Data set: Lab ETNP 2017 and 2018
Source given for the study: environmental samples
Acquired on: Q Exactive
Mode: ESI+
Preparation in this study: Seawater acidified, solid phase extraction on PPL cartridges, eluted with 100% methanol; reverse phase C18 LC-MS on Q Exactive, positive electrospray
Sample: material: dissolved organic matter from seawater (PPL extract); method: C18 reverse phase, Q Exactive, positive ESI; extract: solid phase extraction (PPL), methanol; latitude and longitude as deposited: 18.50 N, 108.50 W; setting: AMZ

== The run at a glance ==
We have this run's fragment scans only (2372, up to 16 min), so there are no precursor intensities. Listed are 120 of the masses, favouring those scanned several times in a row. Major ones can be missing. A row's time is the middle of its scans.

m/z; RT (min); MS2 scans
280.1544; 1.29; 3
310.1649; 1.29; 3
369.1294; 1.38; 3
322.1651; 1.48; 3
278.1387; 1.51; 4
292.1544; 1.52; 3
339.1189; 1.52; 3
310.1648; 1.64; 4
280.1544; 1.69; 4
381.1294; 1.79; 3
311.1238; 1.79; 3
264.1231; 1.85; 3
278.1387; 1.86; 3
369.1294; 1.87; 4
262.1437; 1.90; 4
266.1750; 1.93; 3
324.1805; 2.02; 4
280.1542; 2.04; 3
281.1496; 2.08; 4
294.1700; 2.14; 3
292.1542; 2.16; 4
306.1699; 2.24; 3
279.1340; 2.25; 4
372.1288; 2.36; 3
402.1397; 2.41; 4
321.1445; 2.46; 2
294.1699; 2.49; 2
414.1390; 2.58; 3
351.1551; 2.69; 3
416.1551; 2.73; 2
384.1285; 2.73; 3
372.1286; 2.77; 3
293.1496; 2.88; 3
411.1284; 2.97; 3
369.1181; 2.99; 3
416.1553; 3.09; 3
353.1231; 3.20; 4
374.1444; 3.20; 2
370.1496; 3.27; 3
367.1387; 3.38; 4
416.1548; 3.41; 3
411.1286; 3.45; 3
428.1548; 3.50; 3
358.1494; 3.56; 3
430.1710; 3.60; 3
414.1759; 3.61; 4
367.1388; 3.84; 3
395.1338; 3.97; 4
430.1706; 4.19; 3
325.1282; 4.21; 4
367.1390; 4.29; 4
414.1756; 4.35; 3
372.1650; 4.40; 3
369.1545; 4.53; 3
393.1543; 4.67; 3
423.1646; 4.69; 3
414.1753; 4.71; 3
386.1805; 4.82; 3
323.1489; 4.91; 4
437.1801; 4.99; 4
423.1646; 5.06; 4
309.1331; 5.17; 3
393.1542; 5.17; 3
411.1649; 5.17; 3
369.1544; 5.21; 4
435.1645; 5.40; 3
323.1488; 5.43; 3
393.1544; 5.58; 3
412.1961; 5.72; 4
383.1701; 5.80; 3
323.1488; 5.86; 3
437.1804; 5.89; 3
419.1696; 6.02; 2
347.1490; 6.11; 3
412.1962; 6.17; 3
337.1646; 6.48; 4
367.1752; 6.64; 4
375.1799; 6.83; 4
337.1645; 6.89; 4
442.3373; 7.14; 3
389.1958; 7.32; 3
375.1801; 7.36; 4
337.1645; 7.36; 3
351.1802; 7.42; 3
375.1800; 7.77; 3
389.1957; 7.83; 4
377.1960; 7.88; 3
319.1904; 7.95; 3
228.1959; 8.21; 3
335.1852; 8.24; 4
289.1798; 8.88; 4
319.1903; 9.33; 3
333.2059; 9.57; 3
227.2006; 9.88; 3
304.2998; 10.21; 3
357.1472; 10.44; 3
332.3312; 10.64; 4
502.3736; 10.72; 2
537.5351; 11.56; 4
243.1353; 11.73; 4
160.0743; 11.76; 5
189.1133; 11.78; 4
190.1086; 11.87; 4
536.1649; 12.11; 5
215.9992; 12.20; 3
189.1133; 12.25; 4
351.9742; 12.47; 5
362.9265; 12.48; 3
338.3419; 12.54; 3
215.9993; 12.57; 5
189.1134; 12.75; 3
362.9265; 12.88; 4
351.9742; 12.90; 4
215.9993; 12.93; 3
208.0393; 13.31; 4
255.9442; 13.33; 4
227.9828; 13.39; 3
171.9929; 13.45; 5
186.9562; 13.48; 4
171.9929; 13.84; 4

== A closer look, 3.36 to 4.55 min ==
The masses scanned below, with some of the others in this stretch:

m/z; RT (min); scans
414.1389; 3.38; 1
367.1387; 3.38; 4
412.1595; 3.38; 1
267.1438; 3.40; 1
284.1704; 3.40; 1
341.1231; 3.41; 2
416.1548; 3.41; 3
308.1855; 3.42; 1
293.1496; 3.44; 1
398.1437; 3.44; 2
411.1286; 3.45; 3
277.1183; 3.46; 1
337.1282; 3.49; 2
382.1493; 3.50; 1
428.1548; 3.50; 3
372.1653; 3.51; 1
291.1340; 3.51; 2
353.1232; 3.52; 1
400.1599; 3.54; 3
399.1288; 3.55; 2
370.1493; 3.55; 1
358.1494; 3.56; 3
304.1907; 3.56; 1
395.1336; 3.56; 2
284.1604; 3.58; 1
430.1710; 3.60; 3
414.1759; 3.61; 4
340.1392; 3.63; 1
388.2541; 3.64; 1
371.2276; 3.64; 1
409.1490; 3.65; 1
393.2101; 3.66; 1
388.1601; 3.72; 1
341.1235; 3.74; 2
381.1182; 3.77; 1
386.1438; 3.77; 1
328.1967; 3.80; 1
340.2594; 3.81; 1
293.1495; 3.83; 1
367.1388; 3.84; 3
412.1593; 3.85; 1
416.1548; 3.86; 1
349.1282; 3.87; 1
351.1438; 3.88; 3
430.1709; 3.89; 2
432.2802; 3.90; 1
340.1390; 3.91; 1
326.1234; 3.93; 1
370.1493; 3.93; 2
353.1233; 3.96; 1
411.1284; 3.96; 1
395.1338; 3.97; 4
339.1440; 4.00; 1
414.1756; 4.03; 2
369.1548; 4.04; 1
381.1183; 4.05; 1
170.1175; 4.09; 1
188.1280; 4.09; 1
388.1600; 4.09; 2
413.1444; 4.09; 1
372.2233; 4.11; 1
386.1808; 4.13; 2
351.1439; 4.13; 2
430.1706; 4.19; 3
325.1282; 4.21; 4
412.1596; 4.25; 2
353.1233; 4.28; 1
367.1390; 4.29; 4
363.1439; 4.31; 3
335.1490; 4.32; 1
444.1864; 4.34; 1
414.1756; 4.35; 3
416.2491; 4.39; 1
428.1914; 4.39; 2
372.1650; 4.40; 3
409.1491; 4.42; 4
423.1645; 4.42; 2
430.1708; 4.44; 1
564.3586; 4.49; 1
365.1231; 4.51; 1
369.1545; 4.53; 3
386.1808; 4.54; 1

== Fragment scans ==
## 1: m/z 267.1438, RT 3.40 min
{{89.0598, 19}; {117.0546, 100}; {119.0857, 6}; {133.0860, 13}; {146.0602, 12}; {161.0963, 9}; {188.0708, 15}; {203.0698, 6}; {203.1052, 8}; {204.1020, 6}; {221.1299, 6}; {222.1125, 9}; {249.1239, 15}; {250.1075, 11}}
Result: Likely formula C11H22O7 ([M+H]+, ion C11H23O7+). Class: Carboxylic acids and derivatives.
Peaks:
- m/z 89.0598 C4H9O2+
- m/z 117.0546 C5H9O3+
- m/z 119.0857 C9H11+
- m/z 133.0860 C6H13O3+

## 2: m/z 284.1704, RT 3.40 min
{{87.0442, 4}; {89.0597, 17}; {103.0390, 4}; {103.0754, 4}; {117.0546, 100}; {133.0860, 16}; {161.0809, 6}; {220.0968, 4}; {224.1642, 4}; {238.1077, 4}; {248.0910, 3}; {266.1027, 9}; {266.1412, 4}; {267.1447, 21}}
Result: Appears at about the same time as scan 1, and the two masses fit one molecule, C11H22O7, as [M+H]+ there and [M+NH4]+ here. Tentatively COC(=O)COCCOCCOCCOCCO (C11H22O7, [M+NH4]+).
Ranked candidates for C11H22O7 [M+NH4]+:
- COC(=O)COCCOCCOCCOCCO: 0.67
- something else: 0.33
Peaks:
- m/z 89.0597 C4H9O2+
- m/z 103.0390 C4H7O3+
- m/z 117.0546 C5H9O3+
- m/z 133.0860 C6H13O3+
- m/z 267.1447 C11H23O7+ (NH3 lost)

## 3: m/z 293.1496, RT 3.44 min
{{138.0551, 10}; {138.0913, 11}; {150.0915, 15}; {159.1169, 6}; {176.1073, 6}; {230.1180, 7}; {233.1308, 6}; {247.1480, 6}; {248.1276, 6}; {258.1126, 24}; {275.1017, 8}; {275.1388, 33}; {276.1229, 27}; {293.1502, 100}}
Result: The ion is C15H21N2O4+.
Ranked candidates for C15H20N2O4 [M+H]+:
- Bripiodionen, CC(C)C1OC(=C2C(=O)C(CC(N)=O)N=C2O)C=CC1C: 0.11
- Epiderstatin, CC1CC(C)C(O)=NC1=CC(=O)CC1CC(=O)N=C(O)C1: 0.11
- something else: 0.78
Peaks:
- m/z 138.0551 C7H8NO2+
- m/z 138.0913 C8H12NO+
- m/z 150.0915 C9H12NO+
- m/z 159.1169 C12H15+
- m/z 176.1073 C11H14NO+
- m/z 230.1180 C14H16NO2+ (CH5NO2 lost)
- m/z 248.1276 C14H18NO3+ (CH3NO lost)
- m/z 258.1126 C15H16NO3+ (H2O + NH3 lost)
- m/z 275.1388 C15H19N2O3+ (H2O lost)
- m/z 276.1229 C15H18NO4+ (NH3 lost)
- m/z 293.1502 precursor

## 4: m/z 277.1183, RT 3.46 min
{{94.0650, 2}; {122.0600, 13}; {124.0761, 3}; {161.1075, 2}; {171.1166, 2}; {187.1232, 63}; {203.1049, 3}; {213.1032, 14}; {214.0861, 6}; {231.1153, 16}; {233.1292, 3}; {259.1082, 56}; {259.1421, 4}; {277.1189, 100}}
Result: The ion is C14H17N2O4+.
Peaks:
- m/z 122.0600 C7H8NO+
- m/z 124.0761 C7H10NO+
- m/z 187.1232 C12H15N2+ (C2H2O4 lost)
- m/z 213.1032 C13H13N2O+ (CH2O2 + H2O lost)
- m/z 214.0861 C13H12NO2+ (CH5NO2 lost)
- m/z 233.1292 C13H17N2O2+ (CO2 lost)
- m/z 259.1082 C14H15N2O3+ (H2O lost)
- m/z 277.1189 precursor

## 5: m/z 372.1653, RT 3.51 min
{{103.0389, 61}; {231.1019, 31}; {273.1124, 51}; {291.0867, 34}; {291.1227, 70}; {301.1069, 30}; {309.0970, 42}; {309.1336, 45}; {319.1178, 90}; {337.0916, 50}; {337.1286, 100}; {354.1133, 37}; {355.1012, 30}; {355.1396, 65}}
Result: Likely formula C17H22O8 ([M+NH4]+, ion C17H26NO8+).
Peaks:
- m/z 103.0389 C4H7O3+
- m/z 231.1019 C14H15O3+
- m/z 273.1124 C16H17O4+
- m/z 291.0867 C15H15O6+
- m/z 291.1227 C16H19O5+
- m/z 301.1069 C17H17O5+
- m/z 309.0970 C15H17O7+
- m/z 309.1336 C16H21O6+ (CH5NO2 lost)
- m/z 319.1178 C17H19O6+ (2 H2O + NH3 lost)
- m/z 337.1286 C17H21O7+ (H2O + NH3 lost)
- m/z 355.1396 C17H23O8+ (NH3 lost)

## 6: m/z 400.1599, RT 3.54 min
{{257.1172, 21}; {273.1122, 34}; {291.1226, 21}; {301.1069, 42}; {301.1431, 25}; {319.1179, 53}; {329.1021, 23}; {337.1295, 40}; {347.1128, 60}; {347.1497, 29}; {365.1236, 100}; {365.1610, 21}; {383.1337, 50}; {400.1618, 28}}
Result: The ion is C18H26NO9+.
Peaks:
- m/z 257.1172 C16H17O3+
- m/z 273.1122 C16H17O4+
- m/z 291.1226 C16H19O5+
- m/z 301.1069 C17H17O5+
- m/z 319.1179 C17H19O6+
- m/z 329.1021 C18H17O6+
- m/z 337.1295 C17H21O7+ (CH5NO2 lost)
- m/z 347.1128 C18H19O7+ (2 H2O + NH3 lost)
- m/z 365.1236 C18H21O8+ (H2O + NH3 lost)
- m/z 383.1337 C18H23O9+ (NH3 lost)
- m/z 400.1618 precursor

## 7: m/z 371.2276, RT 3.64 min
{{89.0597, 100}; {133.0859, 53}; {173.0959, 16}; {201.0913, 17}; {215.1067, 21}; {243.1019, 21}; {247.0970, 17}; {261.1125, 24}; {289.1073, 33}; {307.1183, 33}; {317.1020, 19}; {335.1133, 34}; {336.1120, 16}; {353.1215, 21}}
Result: Tentatively Octaethylene glycol, OCCOCCOCCOCCOCCOCCOCCOCCO (C16H34O9, [M+H]+). Some main peaks are unassigned, so the spectrum may be mixed.

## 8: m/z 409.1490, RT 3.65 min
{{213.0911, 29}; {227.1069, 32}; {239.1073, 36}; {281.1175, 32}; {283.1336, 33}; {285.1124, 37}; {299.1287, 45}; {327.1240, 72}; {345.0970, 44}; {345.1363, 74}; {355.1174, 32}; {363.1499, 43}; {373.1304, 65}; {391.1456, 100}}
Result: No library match. No formula scored well. Precursor loses 3 H2O to 355.1174.

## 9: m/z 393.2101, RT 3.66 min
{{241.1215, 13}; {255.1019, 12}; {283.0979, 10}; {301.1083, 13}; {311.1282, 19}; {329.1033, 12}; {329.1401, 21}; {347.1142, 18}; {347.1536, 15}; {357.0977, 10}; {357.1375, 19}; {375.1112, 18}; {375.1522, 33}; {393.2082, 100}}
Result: Comes out with scan 7, and the two masses fit one molecule, C16H34O9, as [M+H]+ there and [M+Na]+ here. So this ion is probably C16H34NaO9+.

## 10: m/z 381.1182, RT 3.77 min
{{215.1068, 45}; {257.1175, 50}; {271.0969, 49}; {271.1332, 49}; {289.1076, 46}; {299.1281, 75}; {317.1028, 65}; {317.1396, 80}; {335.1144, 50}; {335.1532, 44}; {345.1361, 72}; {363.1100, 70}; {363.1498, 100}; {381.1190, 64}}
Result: Ion formula probably C18H21O9+.
Peaks:
- m/z 215.1068 C14H15O2+
- m/z 257.1175 C16H17O3+
- m/z 271.0969 C16H15O4+
- m/z 289.1076 C16H17O5+ (C2H4O4 lost)
- m/z 317.1028 C17H17O6+ (CH2O2 + H2O lost)
- m/z 381.1190 precursor

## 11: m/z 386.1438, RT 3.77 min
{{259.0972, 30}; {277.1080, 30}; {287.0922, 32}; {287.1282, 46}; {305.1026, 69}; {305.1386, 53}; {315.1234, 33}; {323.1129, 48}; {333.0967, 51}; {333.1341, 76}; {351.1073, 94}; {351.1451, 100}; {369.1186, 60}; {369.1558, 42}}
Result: Likely formula C17H20O9 ([M+NH4]+, ion C17H24NO9+).
Peaks:
- m/z 259.0972 C15H15O4+
- m/z 277.1080 C15H17O5+
- m/z 287.0922 C16H15O5+
- m/z 305.1026 C16H17O6+
- m/z 323.1129 C16H19O7+ (CH5NO2 lost)
- m/z 333.0967 C17H17O7+ (2 H2O + NH3 lost)
- m/z 351.1073 C17H19O8+ (H2O + NH3 lost)
- m/z 369.1186 C17H21O9+ (NH3 lost)

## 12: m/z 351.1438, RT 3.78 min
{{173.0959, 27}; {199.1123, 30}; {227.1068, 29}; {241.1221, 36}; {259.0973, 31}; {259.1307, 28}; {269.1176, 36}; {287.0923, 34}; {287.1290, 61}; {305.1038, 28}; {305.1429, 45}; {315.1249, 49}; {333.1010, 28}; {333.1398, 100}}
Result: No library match. No formula scored well. Precursor loses CH2O2 + H2O to 287.1290.

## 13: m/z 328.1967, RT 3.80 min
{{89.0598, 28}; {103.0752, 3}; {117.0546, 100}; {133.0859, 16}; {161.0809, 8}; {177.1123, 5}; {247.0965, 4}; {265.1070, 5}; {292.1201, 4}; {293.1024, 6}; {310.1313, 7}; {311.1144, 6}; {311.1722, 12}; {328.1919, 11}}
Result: [M+NH4]+ of C13H26O8; a weak lead is COC(=O)COCCOCCOCCOCCOCCO or something close to it.
Ranked candidates for C13H26O8 [M+NH4]+:
- COC(=O)COCCOCCOCCOCCOCCO: 0.24
- something else: 0.76
Peaks:
- m/z 89.0598 C4H9O2+
- m/z 117.0546 C5H9O3+
- m/z 133.0859 C6H13O3+
- m/z 161.0809 C7H13O4+
- m/z 177.1123 C8H17O4+

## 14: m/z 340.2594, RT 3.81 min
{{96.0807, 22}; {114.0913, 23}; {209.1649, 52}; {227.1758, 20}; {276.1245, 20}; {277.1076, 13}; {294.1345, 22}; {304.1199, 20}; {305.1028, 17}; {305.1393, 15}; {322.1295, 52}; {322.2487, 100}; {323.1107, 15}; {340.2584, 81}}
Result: Ion formula probably C18H34N3O3+. This scan alone may not settle the call.

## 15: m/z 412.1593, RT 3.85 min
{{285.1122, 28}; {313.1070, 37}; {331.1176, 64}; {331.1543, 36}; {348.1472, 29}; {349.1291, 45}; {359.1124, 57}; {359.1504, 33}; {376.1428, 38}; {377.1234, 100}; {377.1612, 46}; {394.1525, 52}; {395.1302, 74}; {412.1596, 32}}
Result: Likely formula C19H22O9 ([M+NH4]+, ion C19H26NO9+).
Peaks:
- m/z 285.1122 C17H17O4+
- m/z 313.1070 C18H17O5+
- m/z 331.1176 C18H19O6+
- m/z 349.1291 C18H21O7+ (CH5NO2 lost)
- m/z 359.1124 C19H19O7+ (2 H2O + NH3 lost)
- m/z 377.1234 C19H21O8+ (H2O + NH3 lost)
- m/z 412.1596 precursor

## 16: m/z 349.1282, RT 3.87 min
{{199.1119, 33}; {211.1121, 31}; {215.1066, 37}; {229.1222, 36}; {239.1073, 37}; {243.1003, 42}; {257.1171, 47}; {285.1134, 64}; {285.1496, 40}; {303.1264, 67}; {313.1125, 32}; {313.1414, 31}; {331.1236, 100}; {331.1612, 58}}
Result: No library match. No formula scored well. Precursor loses CH2O2 + H2O to 285.1134.

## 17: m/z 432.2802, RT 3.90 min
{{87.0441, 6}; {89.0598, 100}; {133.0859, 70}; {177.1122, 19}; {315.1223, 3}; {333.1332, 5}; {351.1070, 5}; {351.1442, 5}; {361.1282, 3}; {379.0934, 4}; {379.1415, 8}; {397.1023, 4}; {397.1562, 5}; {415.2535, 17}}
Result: [M+NH4]+ of C18H38O10; probably Nonaethylene glycol, OCCOCCOCCOCCOCCOCCOCCOCCOCCO or a near isomer. Class: Organooxygen compounds.
Ranked candidates for C18H38O10 [M+NH4]+:
- Nonaethylene glycol, OCCOCCOCCOCCOCCOCCOCCOCCOCCO: 0.47
- something else: 0.53
Peaks:
- m/z 87.0441 C4H7O2+
- m/z 89.0598 C4H9O2+
- m/z 133.0859 C6H13O3+
- m/z 177.1122 C8H17O4+
- m/z 415.2535 C18H39O10+ (NH3 lost)

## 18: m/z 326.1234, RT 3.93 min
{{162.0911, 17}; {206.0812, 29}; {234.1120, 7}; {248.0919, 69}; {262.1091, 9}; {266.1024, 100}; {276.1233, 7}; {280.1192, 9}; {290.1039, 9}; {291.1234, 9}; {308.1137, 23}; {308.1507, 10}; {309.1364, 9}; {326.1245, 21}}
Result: [M+H]+ of C15H19NO7; a weak lead is O=C(O)CCCC(NC(Cc1ccc(O)cc1)C(=O)O)C(=O)O or something close to it.
Ranked candidates for C15H19NO7 [M+H]+:
- O=C(O)CCCC(NC(Cc1ccc(O)cc1)C(=O)O)C(=O)O: 0.29
- CC(=O)OC(C)C(NC(Cc1ccc(O)cc1)C(=O)O)C(=O)O: 0.18
- something else: 0.53
Peaks:
- m/z 162.0911 C10H12NO+
- m/z 206.0812 C11H12NO3+
- m/z 234.1120 C13H16NO3+ (C2H4O4 lost)
- m/z 248.0919 C13H14NO4+ (C2H6O3 lost)
- m/z 266.1024 C13H16NO5+ (C2H4O2 lost)
- m/z 280.1192 C14H18NO5+ (CH2O2 lost)
- m/z 308.1137 C15H18NO6+ (H2O lost)
- m/z 326.1245 precursor

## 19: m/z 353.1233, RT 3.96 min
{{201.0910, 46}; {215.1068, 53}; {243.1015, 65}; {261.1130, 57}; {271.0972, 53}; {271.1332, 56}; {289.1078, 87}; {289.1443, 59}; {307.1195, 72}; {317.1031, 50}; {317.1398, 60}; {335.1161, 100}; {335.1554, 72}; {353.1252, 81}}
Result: Ion formula probably C17H21O8+.
Peaks:
- m/z 201.0910 C13H13O2+
- m/z 215.1068 C14H15O2+
- m/z 243.1015 C15H15O3+
- m/z 261.1130 C15H17O4+ (C2H4O4 lost)
- m/z 271.0972 C16H15O4+
- m/z 289.1078 C16H17O5+ (CH2O2 + H2O lost)
- m/z 317.1031 C17H17O6+ (2 H2O lost)
- m/z 353.1252 precursor

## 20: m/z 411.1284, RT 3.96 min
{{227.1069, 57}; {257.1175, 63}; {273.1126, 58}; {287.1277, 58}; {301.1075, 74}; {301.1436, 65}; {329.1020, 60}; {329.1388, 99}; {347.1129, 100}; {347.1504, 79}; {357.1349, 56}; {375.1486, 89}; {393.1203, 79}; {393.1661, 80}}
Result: Likely formula C19H22O10 ([M+H]+, ion C19H23O10+).
Peaks:
- m/z 227.1069 C15H15O2+
- m/z 257.1175 C16H17O3+
- m/z 273.1126 C16H17O4+
- m/z 287.1277 C17H19O4+
- m/z 301.1075 C17H17O5+
- m/z 329.1020 C18H17O6+
- m/z 347.1129 C18H19O7+ (CH2O2 + H2O lost)

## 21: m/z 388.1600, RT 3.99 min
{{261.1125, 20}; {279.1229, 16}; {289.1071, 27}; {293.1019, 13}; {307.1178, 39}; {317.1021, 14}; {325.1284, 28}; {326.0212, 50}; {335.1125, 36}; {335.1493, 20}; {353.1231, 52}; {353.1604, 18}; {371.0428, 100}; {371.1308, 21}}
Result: Likely formula C17H22O9 ([M+NH4]+, ion C17H26NO9+). Class: Prenol lipids.
Peaks:
- m/z 261.1125 C15H17O4+
- m/z 279.1229 C15H19O5+
- m/z 289.1071 C16H17O5+
- m/z 293.1019 C15H17O6+
- m/z 307.1178 C16H19O6+
- m/z 317.1021 C17H17O6+
- m/z 325.1284 C16H21O7+ (CH5NO2 lost)
- m/z 335.1125 C17H19O7+ (2 H2O + NH3 lost)
- m/z 353.1231 C17H21O8+ (H2O + NH3 lost)

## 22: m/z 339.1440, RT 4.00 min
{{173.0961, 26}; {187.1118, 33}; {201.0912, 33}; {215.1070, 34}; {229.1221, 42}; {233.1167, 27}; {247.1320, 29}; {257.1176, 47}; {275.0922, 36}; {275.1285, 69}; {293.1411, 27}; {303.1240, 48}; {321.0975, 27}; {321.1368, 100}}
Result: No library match. No formula scored well. Precursor loses 2 H2O to 303.1240, CH2O2 + H2O to 275.1285.

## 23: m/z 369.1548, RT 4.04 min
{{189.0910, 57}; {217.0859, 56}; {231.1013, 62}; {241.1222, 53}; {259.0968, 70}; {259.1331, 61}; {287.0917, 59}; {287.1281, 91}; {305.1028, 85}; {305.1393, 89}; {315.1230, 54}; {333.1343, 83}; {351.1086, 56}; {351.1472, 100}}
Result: Likely formula C18H24O8 ([M+H]+, ion C18H25O8+).
Peaks:
- m/z 189.0910 C12H13O2+
- m/z 217.0859 C13H13O3+
- m/z 231.1013 C14H15O3+
- m/z 241.1222 C16H17O2+
- m/z 259.0968 C15H15O4+
- m/z 259.1331 C16H19O3+
- m/z 287.0917 C16H15O5+
- m/z 287.1281 C17H19O4+
- m/z 305.1028 C16H17O6+
- m/z 305.1393 C17H21O5+ (CH2O2 + H2O lost)
- m/z 315.1230 C18H19O5+ (3 H2O lost)
- m/z 333.1343 C18H21O6+ (2 H2O lost)

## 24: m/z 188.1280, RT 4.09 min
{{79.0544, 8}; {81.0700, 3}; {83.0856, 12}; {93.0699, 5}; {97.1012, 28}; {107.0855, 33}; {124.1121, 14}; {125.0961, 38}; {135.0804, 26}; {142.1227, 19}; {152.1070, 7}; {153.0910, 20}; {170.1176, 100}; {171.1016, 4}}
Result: Tentatively 9-amino-9-oxononanoic acid, NC(=O)CCCCCCCC(=O)O (C9H17NO3, [M+H]+). Class: Fatty Acyls.
Ranked candidates for C9H17NO3 [M+H]+:
- 9-amino-9-oxononanoic acid, NC(=O)CCCCCCCC(=O)O: 0.53
- 8-amino-7-oxononanoic acid, CC(N)C(=O)CCCCCC(=O)O: 0.07
- 8-amino-2-methyl-8-oxooctanoic acid, CC(CCCCCC(N)=O)C(=O)O: 0.05
- something else: 0.35
Peaks:
- m/z 79.0544 C6H7+
- m/z 83.0856 C6H11+
- m/z 93.0699 C7H9+
- m/z 97.1012 C7H13+ (C2H5NO3 lost)
- m/z 107.0855 C8H11+
- m/z 124.1121 C8H14N+ (CH2O2 + H2O lost)
- m/z 125.0961 C8H13O+ (CH5NO2 lost)
- m/z 135.0804 C9H11O+ (2 H2O + NH3 lost)
- m/z 142.1227 C8H16NO+ (CH2O2 lost)
- m/z 152.1070 C9H14NO+ (2 H2O lost)
- m/z 153.0910 C9H13O2+ (H2O + NH3 lost)
- m/z 170.1176 C9H16NO2+ (H2O lost)
- m/z 171.1016 C9H15O3+ (NH3 lost)

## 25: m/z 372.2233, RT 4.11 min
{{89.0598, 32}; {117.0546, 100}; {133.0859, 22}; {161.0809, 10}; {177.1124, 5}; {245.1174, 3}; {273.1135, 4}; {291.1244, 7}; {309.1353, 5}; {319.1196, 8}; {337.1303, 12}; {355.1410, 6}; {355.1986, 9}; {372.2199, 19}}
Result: [M+NH4]+ of C15H30O9; a weak lead is COC(=O)COCCOCCOCCOCCOCCOCCO or something close to it. Class: Carboxylic acids and derivatives.
Ranked candidates for C15H30O9 [M+NH4]+:
- COC(=O)COCCOCCOCCOCCOCCOCCO: 0.17
- O=C(O)CCOCCOCCOCCOCCOCCOCCO: 0.04
- something else: 0.79
Peaks:
- m/z 89.0598 C4H9O2+
- m/z 117.0546 C5H9O3+
- m/z 133.0859 C6H13O3+
- m/z 161.0809 C7H13O4+
- m/z 177.1124 C8H17O4+
- m/z 372.2199 precursor

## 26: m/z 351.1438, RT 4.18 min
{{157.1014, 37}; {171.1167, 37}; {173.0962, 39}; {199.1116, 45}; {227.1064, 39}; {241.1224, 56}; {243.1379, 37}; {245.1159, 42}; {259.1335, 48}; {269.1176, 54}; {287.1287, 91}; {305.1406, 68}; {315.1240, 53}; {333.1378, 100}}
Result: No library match. No formula scored well. Precursor loses CH2O2 + H2O to 287.1287. Fragments with one fitting formula: 171.1167 C13H15+, 157.1014 C12H13+.

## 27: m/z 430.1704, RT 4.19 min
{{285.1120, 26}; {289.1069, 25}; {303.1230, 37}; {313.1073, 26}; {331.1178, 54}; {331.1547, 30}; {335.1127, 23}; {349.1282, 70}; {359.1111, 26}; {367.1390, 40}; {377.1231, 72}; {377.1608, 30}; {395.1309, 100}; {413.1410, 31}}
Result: Likely formula C19H24O10 ([M+NH4]+, ion C19H28NO10+).
Peaks:
- m/z 285.1120 C17H17O4+
- m/z 289.1069 C16H17O5+
- m/z 303.1230 C17H19O5+
- m/z 313.1073 C18H17O5+
- m/z 331.1178 C18H19O6+
- m/z 335.1127 C17H19O7+
- m/z 349.1282 C18H21O7+
- m/z 367.1390 C18H23O8+ (CH5NO2 lost)
- m/z 377.1231 C19H21O8+ (2 H2O + NH3 lost)

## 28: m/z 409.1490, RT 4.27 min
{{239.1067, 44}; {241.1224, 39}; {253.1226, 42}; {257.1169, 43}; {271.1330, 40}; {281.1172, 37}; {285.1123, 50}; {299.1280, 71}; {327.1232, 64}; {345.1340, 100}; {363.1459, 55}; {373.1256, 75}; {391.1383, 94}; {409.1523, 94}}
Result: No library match. No formula scored well. Precursor loses H2O to 391.1383, CH2O2 + H2O to 345.1340.

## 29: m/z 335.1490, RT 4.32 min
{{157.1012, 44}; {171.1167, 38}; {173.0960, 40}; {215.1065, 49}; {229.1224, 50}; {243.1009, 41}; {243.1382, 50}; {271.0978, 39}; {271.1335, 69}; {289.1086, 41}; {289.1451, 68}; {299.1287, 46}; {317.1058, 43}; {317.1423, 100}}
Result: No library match. No formula scored well. Precursor loses 2 H2O to 299.1287, CH2O2 + H2O to 271.1335, C6H10O5 to 173.0960. Fragments with one fitting formula: 171.1167 C13H15+, 157.1012 C12H13+.

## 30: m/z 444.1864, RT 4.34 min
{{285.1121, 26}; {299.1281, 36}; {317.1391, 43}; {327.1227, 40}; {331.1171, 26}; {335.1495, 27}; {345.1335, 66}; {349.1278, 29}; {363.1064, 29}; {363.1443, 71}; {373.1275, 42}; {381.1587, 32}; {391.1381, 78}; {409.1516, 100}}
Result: Likely formula C20H26O10 ([M+NH4]+, ion C20H30NO10+).
Peaks:
- m/z 285.1121 C17H17O4+
- m/z 299.1281 C18H19O4+
- m/z 317.1391 C18H21O5+
- m/z 327.1227 C19H19O5+
- m/z 331.1171 C18H19O6+
- m/z 335.1495 C18H23O6+
- m/z 345.1335 C19H21O6+
- m/z 349.1278 C18H21O7+
- m/z 363.1064 C18H19O8+
- m/z 363.1443 C19H23O7+
- m/z 373.1275 C20H21O7+
- m/z 391.1381 C20H23O8+ (2 H2O + NH3 lost)

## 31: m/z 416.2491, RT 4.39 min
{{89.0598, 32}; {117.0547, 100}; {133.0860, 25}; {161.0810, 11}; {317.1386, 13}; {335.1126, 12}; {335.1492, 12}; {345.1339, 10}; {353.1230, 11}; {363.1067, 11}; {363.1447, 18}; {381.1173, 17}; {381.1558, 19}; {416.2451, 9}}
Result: [M+NH4]+ of C17H34O10; a weak lead is COC(=O)COCCOCCOCCOCCOCCOCCOCCO or something close to it. Class: Carboxylic acids and derivatives.
Ranked candidates for C17H34O10 [M+NH4]+:
- COC(=O)COCCOCCOCCOCCOCCOCCOCCO: 0.38
- something else: 0.62
Peaks:
- m/z 89.0598 C4H9O2+
- m/z 117.0547 C5H9O3+
- m/z 133.0860 C6H13O3+
- m/z 161.0810 C7H13O4+
- m/z 416.2451 precursor

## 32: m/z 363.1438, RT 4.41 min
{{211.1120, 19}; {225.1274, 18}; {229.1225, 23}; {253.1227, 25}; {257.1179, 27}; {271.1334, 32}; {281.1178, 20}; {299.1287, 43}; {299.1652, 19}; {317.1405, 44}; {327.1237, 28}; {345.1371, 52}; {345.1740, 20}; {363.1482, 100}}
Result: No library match. No formula scored well. Precursor loses 2 H2O to 327.1237, CH2O2 + H2O to 299.1287.

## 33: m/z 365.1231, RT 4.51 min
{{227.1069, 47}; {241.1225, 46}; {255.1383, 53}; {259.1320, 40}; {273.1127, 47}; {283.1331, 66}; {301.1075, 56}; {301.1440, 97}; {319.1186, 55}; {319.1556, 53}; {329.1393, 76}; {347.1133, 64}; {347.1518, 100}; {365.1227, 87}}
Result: Ion formula probably C18H21O8+. This scan alone may not settle the call.
Peaks:
- m/z 227.1069 C15H15O2+
- m/z 241.1225 C16H17O2+
- m/z 259.1320 C16H19O3+
- m/z 273.1127 C16H17O4+ (C2H4O4 lost)
- m/z 301.1075 C17H17O5+ (CH2O2 + H2O lost)
- m/z 319.1186 C17H19O6+ (CH2O2 lost)
- m/z 347.1133 C18H19O7+ (H2O lost)
- m/z 365.1227 precursor

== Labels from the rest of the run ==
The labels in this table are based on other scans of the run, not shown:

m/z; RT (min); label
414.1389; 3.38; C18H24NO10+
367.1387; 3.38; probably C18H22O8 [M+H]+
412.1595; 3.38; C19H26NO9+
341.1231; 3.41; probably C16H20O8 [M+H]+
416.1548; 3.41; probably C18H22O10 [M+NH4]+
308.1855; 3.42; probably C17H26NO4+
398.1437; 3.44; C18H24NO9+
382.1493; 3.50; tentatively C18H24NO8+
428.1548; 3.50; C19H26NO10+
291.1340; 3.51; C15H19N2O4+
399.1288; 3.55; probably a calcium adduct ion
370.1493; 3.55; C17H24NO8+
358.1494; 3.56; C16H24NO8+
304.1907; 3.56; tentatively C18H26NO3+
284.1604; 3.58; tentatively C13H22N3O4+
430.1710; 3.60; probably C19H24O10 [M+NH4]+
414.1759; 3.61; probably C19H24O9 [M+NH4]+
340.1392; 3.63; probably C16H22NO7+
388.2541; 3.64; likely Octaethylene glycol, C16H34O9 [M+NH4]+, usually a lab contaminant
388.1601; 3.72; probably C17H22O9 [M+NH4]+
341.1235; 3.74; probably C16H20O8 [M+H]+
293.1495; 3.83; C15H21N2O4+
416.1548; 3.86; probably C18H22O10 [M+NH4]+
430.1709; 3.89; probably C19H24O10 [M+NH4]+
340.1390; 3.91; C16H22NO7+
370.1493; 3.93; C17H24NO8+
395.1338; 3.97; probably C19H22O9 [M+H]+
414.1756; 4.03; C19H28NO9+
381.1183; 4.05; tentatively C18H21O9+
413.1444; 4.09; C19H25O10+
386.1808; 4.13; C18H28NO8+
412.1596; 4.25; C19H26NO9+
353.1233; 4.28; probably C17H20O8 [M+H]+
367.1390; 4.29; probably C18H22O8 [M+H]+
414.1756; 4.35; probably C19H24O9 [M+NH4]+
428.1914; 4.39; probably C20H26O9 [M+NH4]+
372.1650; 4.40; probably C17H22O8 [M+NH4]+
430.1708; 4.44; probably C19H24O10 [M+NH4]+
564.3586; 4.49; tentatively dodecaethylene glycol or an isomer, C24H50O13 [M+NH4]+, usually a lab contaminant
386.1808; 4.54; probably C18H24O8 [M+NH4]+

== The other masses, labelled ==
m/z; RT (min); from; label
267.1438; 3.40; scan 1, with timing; probably [M+H]+ of the molecule that gives 284.1704 (tentatively COC(=O)COCCOCCOCCOCCO), usually a lab contaminant
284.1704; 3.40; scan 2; tentatively COC(=O)COCCOCCOCCOCCO, C11H22O7 [M+NH4]+, usually a lab contaminant
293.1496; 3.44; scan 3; C15H21N2O4+
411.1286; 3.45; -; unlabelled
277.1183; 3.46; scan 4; C14H17N2O4+
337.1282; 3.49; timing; probably [M+H-H2O]+ of the molecule that gives 372.1653 (C17H22O8)
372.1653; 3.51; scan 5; probably C17H22O8 [M+NH4]+
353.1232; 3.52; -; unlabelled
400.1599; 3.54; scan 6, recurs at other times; C18H26NO9+ (perhaps background, or a peak's tail)
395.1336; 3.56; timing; probably [M+H-H2O]+ of the molecule that gives 430.1710 (C19H24O10)
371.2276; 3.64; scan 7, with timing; probably [M+H]+ of the molecule that gives 388.2541 (likely Octaethylene glycol), usually a lab contaminant
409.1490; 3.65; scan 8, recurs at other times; unlabelled (perhaps background, or a peak's tail)
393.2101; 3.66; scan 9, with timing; probably [M+Na]+ of the molecule that gives 388.2541 (likely Octaethylene glycol), usually a lab contaminant
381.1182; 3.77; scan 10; tentatively C18H21O9+
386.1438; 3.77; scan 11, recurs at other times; probably C17H20O9 [M+NH4]+ (perhaps background, or a peak's tail)
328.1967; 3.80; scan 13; tentatively COC(=O)COCCOCCOCCOCCOCCO or an isomer, C13H26O8 [M+NH4]+, usually a lab contaminant
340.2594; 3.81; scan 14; tentatively C18H34N3O3+
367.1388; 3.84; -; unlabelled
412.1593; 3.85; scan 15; probably C19H22O9 [M+NH4]+
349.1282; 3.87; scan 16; unlabelled
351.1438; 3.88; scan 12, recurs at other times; unlabelled (perhaps background, or a peak's tail)
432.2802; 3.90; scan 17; likely Nonaethylene glycol or an isomer, C18H38O10 [M+NH4]+, usually a lab contaminant
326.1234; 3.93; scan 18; tentatively O=C(O)CCCC(NC(Cc1ccc(O)cc1)C(=O)O)C(=O)O or an isomer, C15H19NO7 [M+H]+
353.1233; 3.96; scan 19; tentatively C17H21O8+
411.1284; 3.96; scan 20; probably C19H22O10 [M+H]+
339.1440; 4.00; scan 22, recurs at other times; unlabelled (perhaps background, or a peak's tail)
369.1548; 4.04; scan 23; probably C18H24O8 [M+H]+
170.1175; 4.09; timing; probably [M+H-H2O]+ of the molecule that gives 188.1280 (tentatively 9-amino-9-oxononanoic acid)
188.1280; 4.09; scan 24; tentatively 9-amino-9-oxononanoic acid, C9H17NO3 [M+H]+
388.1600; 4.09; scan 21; probably C17H22O9 [M+NH4]+
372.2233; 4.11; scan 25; tentatively COC(=O)COCCOCCOCCOCCOCCOCCO or an isomer, C15H30O9 [M+NH4]+, usually a lab contaminant
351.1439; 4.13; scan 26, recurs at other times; unlabelled (perhaps background, or a peak's tail)
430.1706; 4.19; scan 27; probably C19H24O10 [M+NH4]+
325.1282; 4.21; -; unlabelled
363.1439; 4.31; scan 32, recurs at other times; unlabelled (perhaps background, or a peak's tail)
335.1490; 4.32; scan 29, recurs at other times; unlabelled (perhaps background, or a peak's tail)
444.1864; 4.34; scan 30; probably C20H26O10 [M+NH4]+
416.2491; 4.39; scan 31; tentatively COC(=O)COCCOCCOCCOCCOCCOCCOCCO or an isomer, C17H34O10 [M+NH4]+, usually a lab contaminant
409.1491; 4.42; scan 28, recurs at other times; unlabelled (perhaps background, or a peak's tail)
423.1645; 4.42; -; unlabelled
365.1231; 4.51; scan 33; tentatively C18H21O8+
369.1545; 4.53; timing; probably [M+H]+ of the molecule that gives 386.1808 (C18H24O8)

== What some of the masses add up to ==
- At 3.40 min, 2 masses probably come from one molecule, tentatively COC(=O)COCCOCCOCCOCCO (C11H22O7), usually a lab contaminant: 284.1704 [M+NH4]+ and 267.1438 [M+H]+.
- At 3.51 min, 2 masses probably come from one molecule, C17H22O8: 372.1653 [M+NH4]+ and 337.1282 [M+H-H2O]+.
- At 3.60 min, 2 masses probably come from one molecule, C19H24O10: 430.1710 [M+NH4]+ and 395.1336 [M+H-H2O]+.
- At 3.64 min, 3 masses probably come from one molecule, likely Octaethylene glycol (C16H34O9), usually a lab contaminant: 388.2541 [M+NH4]+, 371.2276 [M+H]+ and 393.2101 [M+Na]+.
- At 4.09 min, 2 masses probably come from one molecule, tentatively 9-amino-9-oxononanoic acid (C9H17NO3): 188.1280 [M+H]+ and 170.1175 [M+H-H2O]+.
- At 4.54 min, 2 masses probably come from one molecule, C18H24O8: 386.1808 [M+NH4]+ and 369.1545 [M+H]+.